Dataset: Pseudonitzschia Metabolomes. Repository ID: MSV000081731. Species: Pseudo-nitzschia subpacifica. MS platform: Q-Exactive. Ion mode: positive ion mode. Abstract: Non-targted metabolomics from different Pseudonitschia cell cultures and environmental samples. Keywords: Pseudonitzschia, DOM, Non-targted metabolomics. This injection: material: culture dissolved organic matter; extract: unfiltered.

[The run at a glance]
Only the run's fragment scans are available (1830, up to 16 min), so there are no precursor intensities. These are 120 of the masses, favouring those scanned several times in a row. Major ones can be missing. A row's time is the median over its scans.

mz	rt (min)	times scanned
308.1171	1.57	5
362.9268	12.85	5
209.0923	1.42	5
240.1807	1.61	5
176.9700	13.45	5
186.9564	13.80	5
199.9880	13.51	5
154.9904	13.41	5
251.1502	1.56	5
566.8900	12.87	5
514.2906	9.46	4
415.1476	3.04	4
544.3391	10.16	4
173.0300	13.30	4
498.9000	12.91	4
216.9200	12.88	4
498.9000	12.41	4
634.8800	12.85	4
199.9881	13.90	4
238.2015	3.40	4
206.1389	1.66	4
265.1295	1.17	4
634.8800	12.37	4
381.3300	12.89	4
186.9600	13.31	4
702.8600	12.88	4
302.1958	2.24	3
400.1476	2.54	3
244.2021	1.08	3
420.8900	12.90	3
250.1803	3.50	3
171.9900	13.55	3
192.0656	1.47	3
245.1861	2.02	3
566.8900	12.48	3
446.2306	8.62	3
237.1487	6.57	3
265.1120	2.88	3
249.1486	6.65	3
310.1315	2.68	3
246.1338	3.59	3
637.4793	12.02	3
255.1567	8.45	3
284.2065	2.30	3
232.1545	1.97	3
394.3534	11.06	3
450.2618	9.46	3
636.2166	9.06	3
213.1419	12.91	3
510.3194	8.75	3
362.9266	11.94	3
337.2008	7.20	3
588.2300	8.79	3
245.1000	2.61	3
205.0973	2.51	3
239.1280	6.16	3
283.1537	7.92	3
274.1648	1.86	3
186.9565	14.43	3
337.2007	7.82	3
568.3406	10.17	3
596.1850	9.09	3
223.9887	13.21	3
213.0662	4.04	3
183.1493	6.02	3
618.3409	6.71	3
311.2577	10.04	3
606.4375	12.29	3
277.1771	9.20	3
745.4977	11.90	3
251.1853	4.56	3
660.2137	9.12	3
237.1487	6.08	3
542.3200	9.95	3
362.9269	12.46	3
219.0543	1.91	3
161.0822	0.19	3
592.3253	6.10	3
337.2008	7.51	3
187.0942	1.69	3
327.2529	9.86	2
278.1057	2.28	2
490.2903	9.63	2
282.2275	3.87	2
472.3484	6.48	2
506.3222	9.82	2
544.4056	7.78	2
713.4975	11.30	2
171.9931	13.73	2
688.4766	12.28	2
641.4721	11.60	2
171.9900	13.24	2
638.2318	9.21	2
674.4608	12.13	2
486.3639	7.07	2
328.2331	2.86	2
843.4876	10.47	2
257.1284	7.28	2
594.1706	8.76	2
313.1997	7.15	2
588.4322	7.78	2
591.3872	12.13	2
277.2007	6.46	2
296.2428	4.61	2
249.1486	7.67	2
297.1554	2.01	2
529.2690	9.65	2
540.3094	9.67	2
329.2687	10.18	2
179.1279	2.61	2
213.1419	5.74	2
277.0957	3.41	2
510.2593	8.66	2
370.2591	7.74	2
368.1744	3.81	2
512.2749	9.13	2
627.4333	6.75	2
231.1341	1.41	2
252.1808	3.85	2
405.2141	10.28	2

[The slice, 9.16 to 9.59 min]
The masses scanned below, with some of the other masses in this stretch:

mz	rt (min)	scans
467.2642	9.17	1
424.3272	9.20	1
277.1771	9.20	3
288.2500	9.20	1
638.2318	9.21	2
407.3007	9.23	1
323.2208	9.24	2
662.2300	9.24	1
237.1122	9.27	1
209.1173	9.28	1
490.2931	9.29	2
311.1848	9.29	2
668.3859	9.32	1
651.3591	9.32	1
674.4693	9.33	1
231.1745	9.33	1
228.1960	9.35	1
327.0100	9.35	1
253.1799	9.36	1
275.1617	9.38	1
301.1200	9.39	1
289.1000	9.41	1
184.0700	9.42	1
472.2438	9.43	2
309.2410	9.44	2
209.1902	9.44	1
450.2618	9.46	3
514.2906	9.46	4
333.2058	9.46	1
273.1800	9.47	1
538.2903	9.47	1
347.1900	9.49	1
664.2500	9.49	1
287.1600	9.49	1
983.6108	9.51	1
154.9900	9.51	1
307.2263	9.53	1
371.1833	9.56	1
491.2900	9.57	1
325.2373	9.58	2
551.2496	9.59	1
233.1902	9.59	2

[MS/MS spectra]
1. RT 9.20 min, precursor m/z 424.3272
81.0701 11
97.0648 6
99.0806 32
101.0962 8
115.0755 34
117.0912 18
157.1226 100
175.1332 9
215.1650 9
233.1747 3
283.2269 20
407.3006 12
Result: [M+NH4]+ of C21H42O7; best candidate, uncertain: C=CCOCC(C)OCC(C)OCC(C)OCC(C)OCC(C)OCC(C)O. Estimated probability 0.62. Likely class: Organooxygen compounds.
Peak assignments:
  407.3006 C21H43O7+ (NH3 lost)
  215.1650 C12H23O3+
  175.1332 C9H19O3+
  157.1226 C9H17O2+
  117.0912 C6H13O2+
  115.0755 C6H11O2+
  101.0962 C6H13O+
  99.0806 C6H11O+
  97.0648 C6H9O+
  81.0701 C6H9+
Structure candidates for C21H42O7 [M+NH4]+, most likely first:
  C=CCOCC(C)OCC(C)OCC(C)OCC(C)OCC(C)OCC(C)O, p=0.62
  none of these, p=0.38

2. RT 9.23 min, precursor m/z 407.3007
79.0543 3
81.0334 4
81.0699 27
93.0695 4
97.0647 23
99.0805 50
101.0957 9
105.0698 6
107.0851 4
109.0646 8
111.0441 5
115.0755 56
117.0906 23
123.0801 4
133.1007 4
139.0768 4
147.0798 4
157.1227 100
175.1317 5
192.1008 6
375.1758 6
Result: Comes out with scan 1, and the two masses fit one molecule, C21H42O7, as [M+NH4]+ there and [M+H]+ here. The ion is then C21H43O7+.
Peak assignments:
  157.1227 C9H17O2+
  147.0798 C10H11O+
  133.1007 C10H13+
  123.0801 C8H11O+
  117.0906 C6H13O2+
  115.0755 C6H11O2+
  111.0441 C6H7O2+
  109.0646 C7H9O+
  107.0851 C8H11+
  105.0698 C8H9+
  101.0957 C6H13O+
  99.0805 C6H11O+
  97.0647 C6H9O+
  93.0695 C7H9+
  81.0699 C6H9+
  81.0334 C5H5O+

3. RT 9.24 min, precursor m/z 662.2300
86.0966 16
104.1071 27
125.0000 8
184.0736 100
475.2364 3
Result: Small ions: 104.1071 C5H14NO+, 86.0966 C5H12N+. Often a marker: 104.1071 (choline); isomers are possible. No formula scored well. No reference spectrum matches.

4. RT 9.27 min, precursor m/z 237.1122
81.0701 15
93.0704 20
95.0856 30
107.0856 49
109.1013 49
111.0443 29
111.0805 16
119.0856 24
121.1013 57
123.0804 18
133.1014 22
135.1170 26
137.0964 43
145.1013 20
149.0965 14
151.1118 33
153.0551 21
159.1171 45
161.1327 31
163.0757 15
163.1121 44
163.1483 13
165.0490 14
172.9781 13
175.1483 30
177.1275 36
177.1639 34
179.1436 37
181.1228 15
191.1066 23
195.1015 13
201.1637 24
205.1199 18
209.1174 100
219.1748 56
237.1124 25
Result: Ion formula C13H17O4+; adduct and structure open. Estimated probability 0.99.
Peak assignments:
  237.1124 precursor
  209.1174 C12H17O3+ (CO lost)
  195.1015 C11H15O3+ (C2H2O lost)
  191.1066 C12H15O2+ (CH2O2 lost)
  181.1228 C11H17O2+ (C2O2 lost)
  163.1121 C11H15O+ (C2H2O3 lost)
  163.0757 C10H11O2+ (C3H6O2 lost)
  159.1171 C12H15+ (CH2O4 lost)
  153.0551 C8H9O3+ (C5H8O lost)
  151.1118 C10H15O+ (C3H2O3 lost)
  149.0965 C10H13O+ (C3H4O3 lost)
  145.1013 C11H13+ (C2H4O4 lost)
  137.0964 C9H13O+ (C4H4O3 lost)
  135.1170 C10H15+ (C3H2O4 lost)
  133.1014 C10H13+ (C3H4O4 lost)
  123.0804 C8H11O+ (C5H6O3 lost)
  121.1013 C9H13+ (C4H4O4 lost)
  119.0856 C9H11+ (C4H6O4 lost)
  111.0805 C7H11O+ (C6H6O3 lost)
  111.0443 C6H7O2+ (C7H10O2 lost)
  109.1013 C8H13+ (C5H4O4 lost)
  107.0856 C8H11+ (C5H6O4 lost)
  95.0856 C7H11+ (C6H6O4 lost)
  93.0704 C7H9+ (C6H8O4 lost)
  81.0701 C6H9+ (C7H8O4 lost)

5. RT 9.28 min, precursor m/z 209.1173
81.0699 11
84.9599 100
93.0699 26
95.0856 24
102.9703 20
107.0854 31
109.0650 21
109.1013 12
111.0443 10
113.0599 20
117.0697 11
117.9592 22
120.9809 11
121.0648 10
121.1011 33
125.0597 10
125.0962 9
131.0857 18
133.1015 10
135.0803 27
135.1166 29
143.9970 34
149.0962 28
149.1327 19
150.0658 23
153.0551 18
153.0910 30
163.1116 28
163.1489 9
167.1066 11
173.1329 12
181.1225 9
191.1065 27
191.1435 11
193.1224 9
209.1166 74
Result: Ion formula C12H17O3+; adduct and structure open. Estimated probability 0.98.
Peak assignments:
  209.1166 precursor
  191.1065 C12H15O2+ (H2O lost)
  181.1225 C11H17O2+ (CO lost)
  167.1066 C10H15O2+ (C2H2O lost)
  163.1116 C11H15O+ (CH2O2 lost)
  153.0910 C9H13O2+ (C3H4O lost)
  153.0551 C8H9O3+ (C4H8 lost)
  149.0962 C10H13O+ (C2H4O2 lost)
  135.1166 C10H15+ (C2H2O3 lost)
  135.0803 C9H11O+ (C3H6O2 lost)
  133.1015 C10H13+ (C2H4O3 lost)
  131.0857 C10H11+ (C2H6O3 lost)
  125.0962 C8H13O+ (C4H4O2 lost)
  125.0597 C7H9O2+ (C5H8O lost)
  121.1011 C9H13+ (C3H4O3 lost)
  121.0648 C8H9O+ (C4H8O2 lost)
  117.0697 C9H9+ (C3H8O3 lost)
  113.0599 C6H9O2+ (C6H8O lost)
  111.0443 C6H7O2+ (C6H10O lost)
  109.1013 C8H13+ (C4H4O3 lost)
  109.0650 C7H9O+ (C5H8O2 lost)
  107.0854 C8H11+ (C4H6O3 lost)
  95.0856 C7H11+ (C5H6O3 lost)
  93.0699 C7H9+ (C5H8O3 lost)
  81.0699 C6H9+ (C6H8O3 lost)

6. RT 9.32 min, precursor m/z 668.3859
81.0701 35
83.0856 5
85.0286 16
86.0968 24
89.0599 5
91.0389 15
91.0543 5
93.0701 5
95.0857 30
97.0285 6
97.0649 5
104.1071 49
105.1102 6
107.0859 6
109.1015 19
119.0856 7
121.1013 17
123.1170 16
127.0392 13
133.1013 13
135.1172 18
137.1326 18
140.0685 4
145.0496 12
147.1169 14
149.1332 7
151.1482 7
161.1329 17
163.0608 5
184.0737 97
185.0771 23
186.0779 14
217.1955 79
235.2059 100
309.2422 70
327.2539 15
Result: Small ions: 161.1329 C12H17+, 151.1482 C11H19+, 149.1332 C11H17+, 147.1169 C11H15+, 145.0496 C6H9O4+, 137.1326 C10H17+, 135.1172 C10H15+, 133.1013 C10H13+, 127.0392 C6H7O3+, 123.1170 C9H15+, 121.1013 C9H13+, 119.0856 C9H11+, 109.1015 C8H13+, 107.0859 C8H11+, 104.1071 C5H14NO+, 97.0649 C6H9O+, 97.0285 C5H5O2+, 95.0857 C7H11+, 93.0701 C7H9+, 91.0389 C3H7O3+, 86.0968 C5H12N+, 85.0286 C4H5O2+, 81.0701 C6H9+. Often a marker: 104.1071 (choline); isomers are possible. No formula scored well. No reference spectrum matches.

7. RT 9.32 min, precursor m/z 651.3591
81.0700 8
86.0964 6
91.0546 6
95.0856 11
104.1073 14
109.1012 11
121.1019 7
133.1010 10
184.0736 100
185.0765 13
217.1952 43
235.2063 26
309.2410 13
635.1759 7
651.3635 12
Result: Small ions: 133.1010 C10H13+, 121.1019 C9H13+, 109.1012 C8H13+, 104.1073 C5H14NO+, 95.0856 C7H11+, 91.0546 C7H7+, 86.0964 C5H12N+, 81.0700 C6H9+. No formula scored well. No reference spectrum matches.

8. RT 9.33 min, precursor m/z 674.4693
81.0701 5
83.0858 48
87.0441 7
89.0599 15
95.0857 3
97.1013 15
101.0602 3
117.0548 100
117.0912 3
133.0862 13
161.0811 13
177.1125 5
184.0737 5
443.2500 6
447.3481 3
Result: Best ion formula, uncertain: C32H68NO13+. Estimated probability 0.51.
Peak assignments:
  443.2500 C19H39O11+
  177.1125 C8H17O4+
  161.0811 C7H13O4+
  133.0862 C6H13O3+
  117.0548 C5H9O3+
  97.1013 C7H13+
  89.0599 C4H9O2+
  87.0441 C4H7O2+
  83.0858 C6H11+
  81.0701 C6H9+

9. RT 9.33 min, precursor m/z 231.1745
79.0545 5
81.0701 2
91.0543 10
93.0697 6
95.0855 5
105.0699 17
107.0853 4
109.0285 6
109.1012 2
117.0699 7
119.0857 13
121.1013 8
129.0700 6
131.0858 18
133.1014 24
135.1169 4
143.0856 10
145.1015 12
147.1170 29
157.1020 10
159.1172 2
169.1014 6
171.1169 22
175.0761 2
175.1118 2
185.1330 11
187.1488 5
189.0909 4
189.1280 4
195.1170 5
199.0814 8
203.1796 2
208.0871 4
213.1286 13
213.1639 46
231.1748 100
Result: Ion formula C16H23O+; adduct and structure open. Estimated probability 1.00.
Peak assignments:
  231.1748 precursor
  213.1639 C16H21+ (H2O lost)
  203.1796 C15H23+ (CO lost)
  189.1280 C13H17O+ (C3H6 lost)
  187.1488 C14H19+ (C2H4O lost)
  185.1330 C14H17+ (C2H6O lost)
  175.1118 C12H15O+ (C4H8 lost)
  171.1169 C13H15+ (C3H8O lost)
  169.1014 C13H13+
  159.1172 C12H15+ (C4H8O lost)
  157.1020 C12H13+ (C4H10O lost)
  147.1170 C11H15+ (C5H8O lost)
  145.1015 C11H13+ (C5H10O lost)
  143.0856 C11H11+ (C5H12O lost)
  135.1169 C10H15+ (C6H8O lost)
  133.1014 C10H13+ (C6H10O lost)
  131.0858 C10H11+ (C6H12O lost)
  129.0700 C10H9+ (C6H14O lost)
  121.1013 C9H13+ (C7H10O lost)
  119.0857 C9H11+ (C7H12O lost)
  117.0699 C9H9+ (C7H14O lost)
  109.1012 C8H13+ (C8H10O lost)
  107.0853 C8H11+ (C8H12O lost)
  105.0699 C8H9+ (C8H14O lost)
  95.0855 C7H11+ (C9H12O lost)
  93.0697 C7H9+ (C9H14O lost)
  91.0543 C7H7+ (C9H16O lost)
  81.0701 C6H9+ (C10H14O lost)
  79.0545 C6H7+ (C10H16O lost)

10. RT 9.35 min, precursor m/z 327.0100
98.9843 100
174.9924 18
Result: Best ion formula, uncertain: C9H19Cl3O4P+. Estimated probability 0.80.
Structure candidates for C9H18Cl3O4P [M+H]+, most likely first:
  Tris(2-chloropropyl) phosphate, CC(Cl)COP(=O)(OCC(C)Cl)OCC(C)Cl, p=0.39
  Tris(1-chloro-2-propyl)phosphate, CC(CCl)OP(=O)(OC(C)CCl)OC(C)CCl, p=0.17
  bis(1-chloropropan-2-yl) 2-chloropropyl phosphate, CC(Cl)COP(=O)(OC(C)CCl)OC(C)CCl, p=0.06
  1-chloropropan-2-yl bis(2-chloropropyl) phosphate, CC(Cl)COP(=O)(OCC(C)Cl)OC(C)CCl, p=0.04
  Tris(3-chloropropyl) phosphate, O=P(OCCCCl)(OCCCCl)OCCCCl, p=0.04
  none of these, p=0.30

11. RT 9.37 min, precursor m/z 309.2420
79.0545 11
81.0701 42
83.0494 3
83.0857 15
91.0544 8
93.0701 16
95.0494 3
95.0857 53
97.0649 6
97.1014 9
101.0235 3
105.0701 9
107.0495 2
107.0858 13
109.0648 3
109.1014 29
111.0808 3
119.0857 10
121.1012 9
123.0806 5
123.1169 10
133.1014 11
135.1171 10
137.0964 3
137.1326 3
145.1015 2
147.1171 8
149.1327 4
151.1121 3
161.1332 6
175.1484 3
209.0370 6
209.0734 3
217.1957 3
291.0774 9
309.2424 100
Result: Ion formula C19H33O3+; adduct and structure open. Possibly formed in the source. Estimated probability 1.00.
Peak assignments:
  309.2424 precursor
  217.1957 C16H25+ (C3H8O3 lost)
  175.1484 C13H19+ (C6H14O3 lost)
  161.1332 C12H17+ (C7H16O3 lost)
  151.1121 C10H15O+ (C9H18O2 lost)
  149.1327 C11H17+ (C8H16O3 lost)
  147.1171 C11H15+ (C8H18O3 lost)
  145.1015 C11H13+
  137.1326 C10H17+ (C9H16O3 lost)
  137.0964 C9H13O+ (C10H20O2 lost)
  135.1171 C10H15+ (C9H18O3 lost)
  133.1014 C10H13+ (C9H20O3 lost)
  123.1169 C9H15+ (C10H18O3 lost)
  123.0806 C8H11O+ (C11H22O2 lost)
  121.1012 C9H13+ (C10H20O3 lost)
  119.0857 C9H11+ (C10H22O3 lost)
  111.0808 C7H11O+ (C12H22O2 lost)
  109.1014 C8H13+
  109.0648 C7H9O+
  107.0858 C8H11+
  107.0495 C7H7O+
  105.0701 C8H9+
  101.0235 C4H5O3+
  97.1014 C7H13+
  97.0649 C6H9O+
  95.0857 C7H11+
  95.0494 C6H7O+
  93.0701 C7H9+
  91.0544 C7H7+
  83.0857 C6H11+
  83.0494 C5H7O+
  81.0701 C6H9+
  79.0545 C6H7+

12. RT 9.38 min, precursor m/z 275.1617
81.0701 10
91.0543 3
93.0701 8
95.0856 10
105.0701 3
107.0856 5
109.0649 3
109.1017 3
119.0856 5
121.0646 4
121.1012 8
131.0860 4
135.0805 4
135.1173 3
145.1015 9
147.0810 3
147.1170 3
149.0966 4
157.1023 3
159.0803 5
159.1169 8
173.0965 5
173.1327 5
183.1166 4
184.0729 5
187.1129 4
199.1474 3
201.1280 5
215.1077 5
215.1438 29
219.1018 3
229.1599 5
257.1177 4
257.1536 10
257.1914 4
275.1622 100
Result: C15H24NaO3+; most likely C15H24O3 as [M+Na]+. No structure assigned. Estimated probability 0.79.
Peak assignments:
  275.1622 precursor
  215.1438 C15H19O+
  201.1280 C14H17O+
  187.1129 C13H15O+
  183.1166 C14H15+
  173.1327 C13H17+
  173.0965 C12H13O+
  159.1169 C12H15+
  157.1023 C12H13+
  149.0966 C10H13O+ (C5H11NaO2 lost)
  147.1170 C11H15+ (C4H9NaO3 lost)
  147.0810 C10H11O+
  145.1015 C11H13+
  135.1173 C10H15+ (C5H9NaO3 lost)
  135.0805 C9H11O+ (C6H13NaO2 lost)
  131.0860 C10H11+
  121.1012 C9H13+ (C6H11NaO3 lost)
  121.0646 C8H9O+ (C7H15NaO2 lost)
  119.0856 C9H11+ (C6H13NaO3 lost)
  109.1017 C8H13+ (C7H11NaO3 lost)
  109.0649 C7H9O+ (C8H15NaO2 lost)
  107.0856 C8H11+ (C7H13NaO3 lost)
  105.0701 C8H9+ (C7H15NaO3 lost)
  95.0856 C7H11+ (C8H13NaO3 lost)
  93.0701 C7H9+ (C8H15NaO3 lost)
  91.0543 C7H7+ (C8H17NaO3 lost)
  81.0701 C6H9+ (C9H15NaO3 lost)

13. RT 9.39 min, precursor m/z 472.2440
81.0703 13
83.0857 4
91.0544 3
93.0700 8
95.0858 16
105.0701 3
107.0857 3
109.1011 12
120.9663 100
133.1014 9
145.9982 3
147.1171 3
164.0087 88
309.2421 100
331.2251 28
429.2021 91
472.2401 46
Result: Probably LPE 16:2, C21H40NO7P, as [M+Na]+. Estimated probability 0.80.
Peak assignments:
  472.2401 precursor
  429.2021 C19H35NaO7P+ (C2H5N lost)
  331.2251 C19H32NaO3+ (C2H8NO4P lost)
  309.2421 C19H33O3+ (C2H7NNaO4P lost)
  164.0087 C2H8NNaO4P+
  133.1014 C10H13+
  109.1011 C8H13+
  95.0858 C7H11+
  93.0700 C7H9+
  81.0703 C6H9+

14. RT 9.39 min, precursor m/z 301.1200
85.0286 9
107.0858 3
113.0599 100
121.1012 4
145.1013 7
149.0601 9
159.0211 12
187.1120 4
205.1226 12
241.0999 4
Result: Best ion formula, uncertain: C16H22KO3+. Another ion of the same compound would help confirm this. Estimated probability 0.56.
Peak assignments:
  205.1226 C13H17O2+ (C3H5KO lost)
  187.1120 C13H15O+ (C3H7KO2 lost)
  159.0211 C8H8KO+ (C8H14O2 lost)
  149.0601 C9H9O2+ (C7H13KO lost)
  145.1013 C11H13+ (C5H9KO3 lost)
  121.1012 C9H13+ (C7H9KO3 lost)
  113.0599 C6H9O2+ (C10H13KO lost)
  85.0286 C4H5O2+

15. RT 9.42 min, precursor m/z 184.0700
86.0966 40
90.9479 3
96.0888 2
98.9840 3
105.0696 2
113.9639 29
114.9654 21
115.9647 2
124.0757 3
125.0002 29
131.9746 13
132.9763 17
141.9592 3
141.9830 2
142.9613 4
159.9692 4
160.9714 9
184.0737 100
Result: No formula scored well. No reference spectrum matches.

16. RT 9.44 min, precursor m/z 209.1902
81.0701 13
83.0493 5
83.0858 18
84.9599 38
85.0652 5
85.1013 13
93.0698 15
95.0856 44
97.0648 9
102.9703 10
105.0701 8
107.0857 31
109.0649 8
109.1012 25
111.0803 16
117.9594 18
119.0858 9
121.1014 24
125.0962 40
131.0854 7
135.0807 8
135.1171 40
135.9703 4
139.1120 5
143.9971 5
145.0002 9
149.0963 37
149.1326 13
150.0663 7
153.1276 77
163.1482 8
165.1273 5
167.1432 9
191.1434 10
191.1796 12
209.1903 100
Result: Ion formula C14H25O+; adduct and structure open. Estimated probability 1.00.
Peak assignments:
  209.1903 precursor
  191.1796 C14H23+ (H2O lost)
  167.1432 C11H19O+ (C3H6 lost)
  165.1273 C11H17O+ (C3H8 lost)
  163.1482 C12H19+ (C2H6O lost)
  153.1276 C10H17O+ (C4H8 lost)
  149.1326 C11H17+ (C3H8O lost)
  139.1120 C9H15O+ (C5H10 lost)
  135.1171 C10H15+ (C4H10O lost)
  125.0962 C8H13O+ (C6H12 lost)
  121.1014 C9H13+ (C5H12O lost)
  111.0803 C7H11O+ (C7H14 lost)
  109.1012 C8H13+ (C6H12O lost)
  109.0649 C7H9O+ (C7H16 lost)
  107.0857 C8H11+ (C6H14O lost)
  105.0701 C8H9+
  97.0648 C6H9O+ (C8H16 lost)
  95.0856 C7H11+ (C7H14O lost)
  93.0698 C7H9+ (C7H16O lost)
  85.1013 C6H13+ (C8H12O lost)
  85.0652 C5H9O+ (C9H16 lost)
  83.0858 C6H11+ (C8H14O lost)
  83.0493 C5H7O+ (C9H18 lost)
  81.0701 C6H9+ (C8H16O lost)

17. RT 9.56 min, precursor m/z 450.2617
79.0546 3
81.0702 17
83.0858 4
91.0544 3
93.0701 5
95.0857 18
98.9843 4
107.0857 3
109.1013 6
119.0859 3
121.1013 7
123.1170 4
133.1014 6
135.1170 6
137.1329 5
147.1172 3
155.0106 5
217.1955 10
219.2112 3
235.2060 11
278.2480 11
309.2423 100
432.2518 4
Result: Appears at about the same time as scan 13, and the two masses fit one molecule, C21H40NO7P, as [M+Na]+ there and [M+H]+ here. LPE 16:2, C21H40NO7P, [M+H]+; lysophosphatidylethanolamine by its class-specific fragments.
Peak assignments:
  432.2518 C21H39NO6P+ (H2O lost)
  309.2423 C19H33O3+ (C2H8NO4P lost)
  278.2480 C18H32NO+ (C3H9O6P lost)
  235.2060 C16H27O+
  217.1955 C16H25+
  155.0106 C3H8O5P+
  137.1329 C10H17+
  135.1170 C10H15+
  133.1014 C10H13+
  123.1170 C9H15+
  121.1013 C9H13+
  109.1013 C8H13+
  98.9843 H4O4P+
  95.0857 C7H11+
  93.0701 C7H9+
  81.0702 C6H9+

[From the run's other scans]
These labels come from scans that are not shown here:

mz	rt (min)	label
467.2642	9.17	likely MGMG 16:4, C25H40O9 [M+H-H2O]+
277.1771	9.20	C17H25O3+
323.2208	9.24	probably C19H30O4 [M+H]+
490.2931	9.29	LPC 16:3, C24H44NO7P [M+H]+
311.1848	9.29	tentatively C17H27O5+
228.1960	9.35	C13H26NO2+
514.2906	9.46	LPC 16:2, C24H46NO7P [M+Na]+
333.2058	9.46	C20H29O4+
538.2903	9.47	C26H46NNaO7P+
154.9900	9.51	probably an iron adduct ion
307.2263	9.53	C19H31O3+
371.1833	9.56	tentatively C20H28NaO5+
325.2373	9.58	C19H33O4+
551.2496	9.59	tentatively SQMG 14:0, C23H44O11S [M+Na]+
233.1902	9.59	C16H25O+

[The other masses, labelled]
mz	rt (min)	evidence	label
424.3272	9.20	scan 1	tentatively C=CCOCC(C)OCC(C)OCC(C)OCC(C)OCC(C)OCC(C)O, C21H42O7 [M+NH4]+, usually a lab contaminant
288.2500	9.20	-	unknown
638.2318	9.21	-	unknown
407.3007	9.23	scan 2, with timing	probably [M+H]+ of the molecule that gives 424.3272 (tentatively C=CCOCC(C)OCC(C)OCC(C)OCC(C)OCC(C)OCC(C)O), usually a lab contaminant
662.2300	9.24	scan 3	unknown
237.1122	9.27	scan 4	C13H17O4+
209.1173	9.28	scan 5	C12H17O3+
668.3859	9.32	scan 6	unknown
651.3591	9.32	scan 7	unknown
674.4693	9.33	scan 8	tentatively C32H68NO13+
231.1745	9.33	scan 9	C16H23O+
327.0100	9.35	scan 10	tentatively C9H19Cl3O4P+
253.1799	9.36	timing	probably [M+H]+ of the molecule that gives 275.1617 (C15H24O3)
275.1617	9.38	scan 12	probably C15H24O3 [M+Na]+
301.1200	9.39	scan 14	tentatively C16H22KO3+
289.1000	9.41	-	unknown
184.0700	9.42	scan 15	unknown
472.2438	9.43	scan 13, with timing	probably [M+Na]+ of the molecule that gives 450.2618 (LPE 16:2)
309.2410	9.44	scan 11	C19H33O3+
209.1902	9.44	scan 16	C14H25O+
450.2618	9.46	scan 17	LPE 16:2, C21H40NO7P [M+H]+
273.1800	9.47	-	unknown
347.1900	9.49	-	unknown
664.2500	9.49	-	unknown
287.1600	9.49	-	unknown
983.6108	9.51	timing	probably [2M+H]+ of the molecule that gives 514.2906 (LPC 16:2)
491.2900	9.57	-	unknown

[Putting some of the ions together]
- At 9.20 min, 2 masses probably come from one molecule, tentatively C=CCOCC(C)OCC(C)OCC(C)OCC(C)OCC(C)OCC(C)O (C21H42O7), usually a lab contaminant: 424.3272 [M+NH4]+ and 407.3007 [M+H]+.
- At 9.38 min, 2 masses probably come from one molecule, C15H24O3: 275.1617 [M+Na]+ and 253.1799 [M+H]+.
- At 9.46 min, 2 masses probably come from one molecule, LPE 16:2 (C21H40NO7P): 450.2618 [M+H]+ and 472.2438 [M+Na]+.
- At 9.46 min, 2 masses probably come from one molecule, LPC 16:2 (C24H46NO7P): 514.2906 [M+Na]+ and 983.6108 [2M+H]+.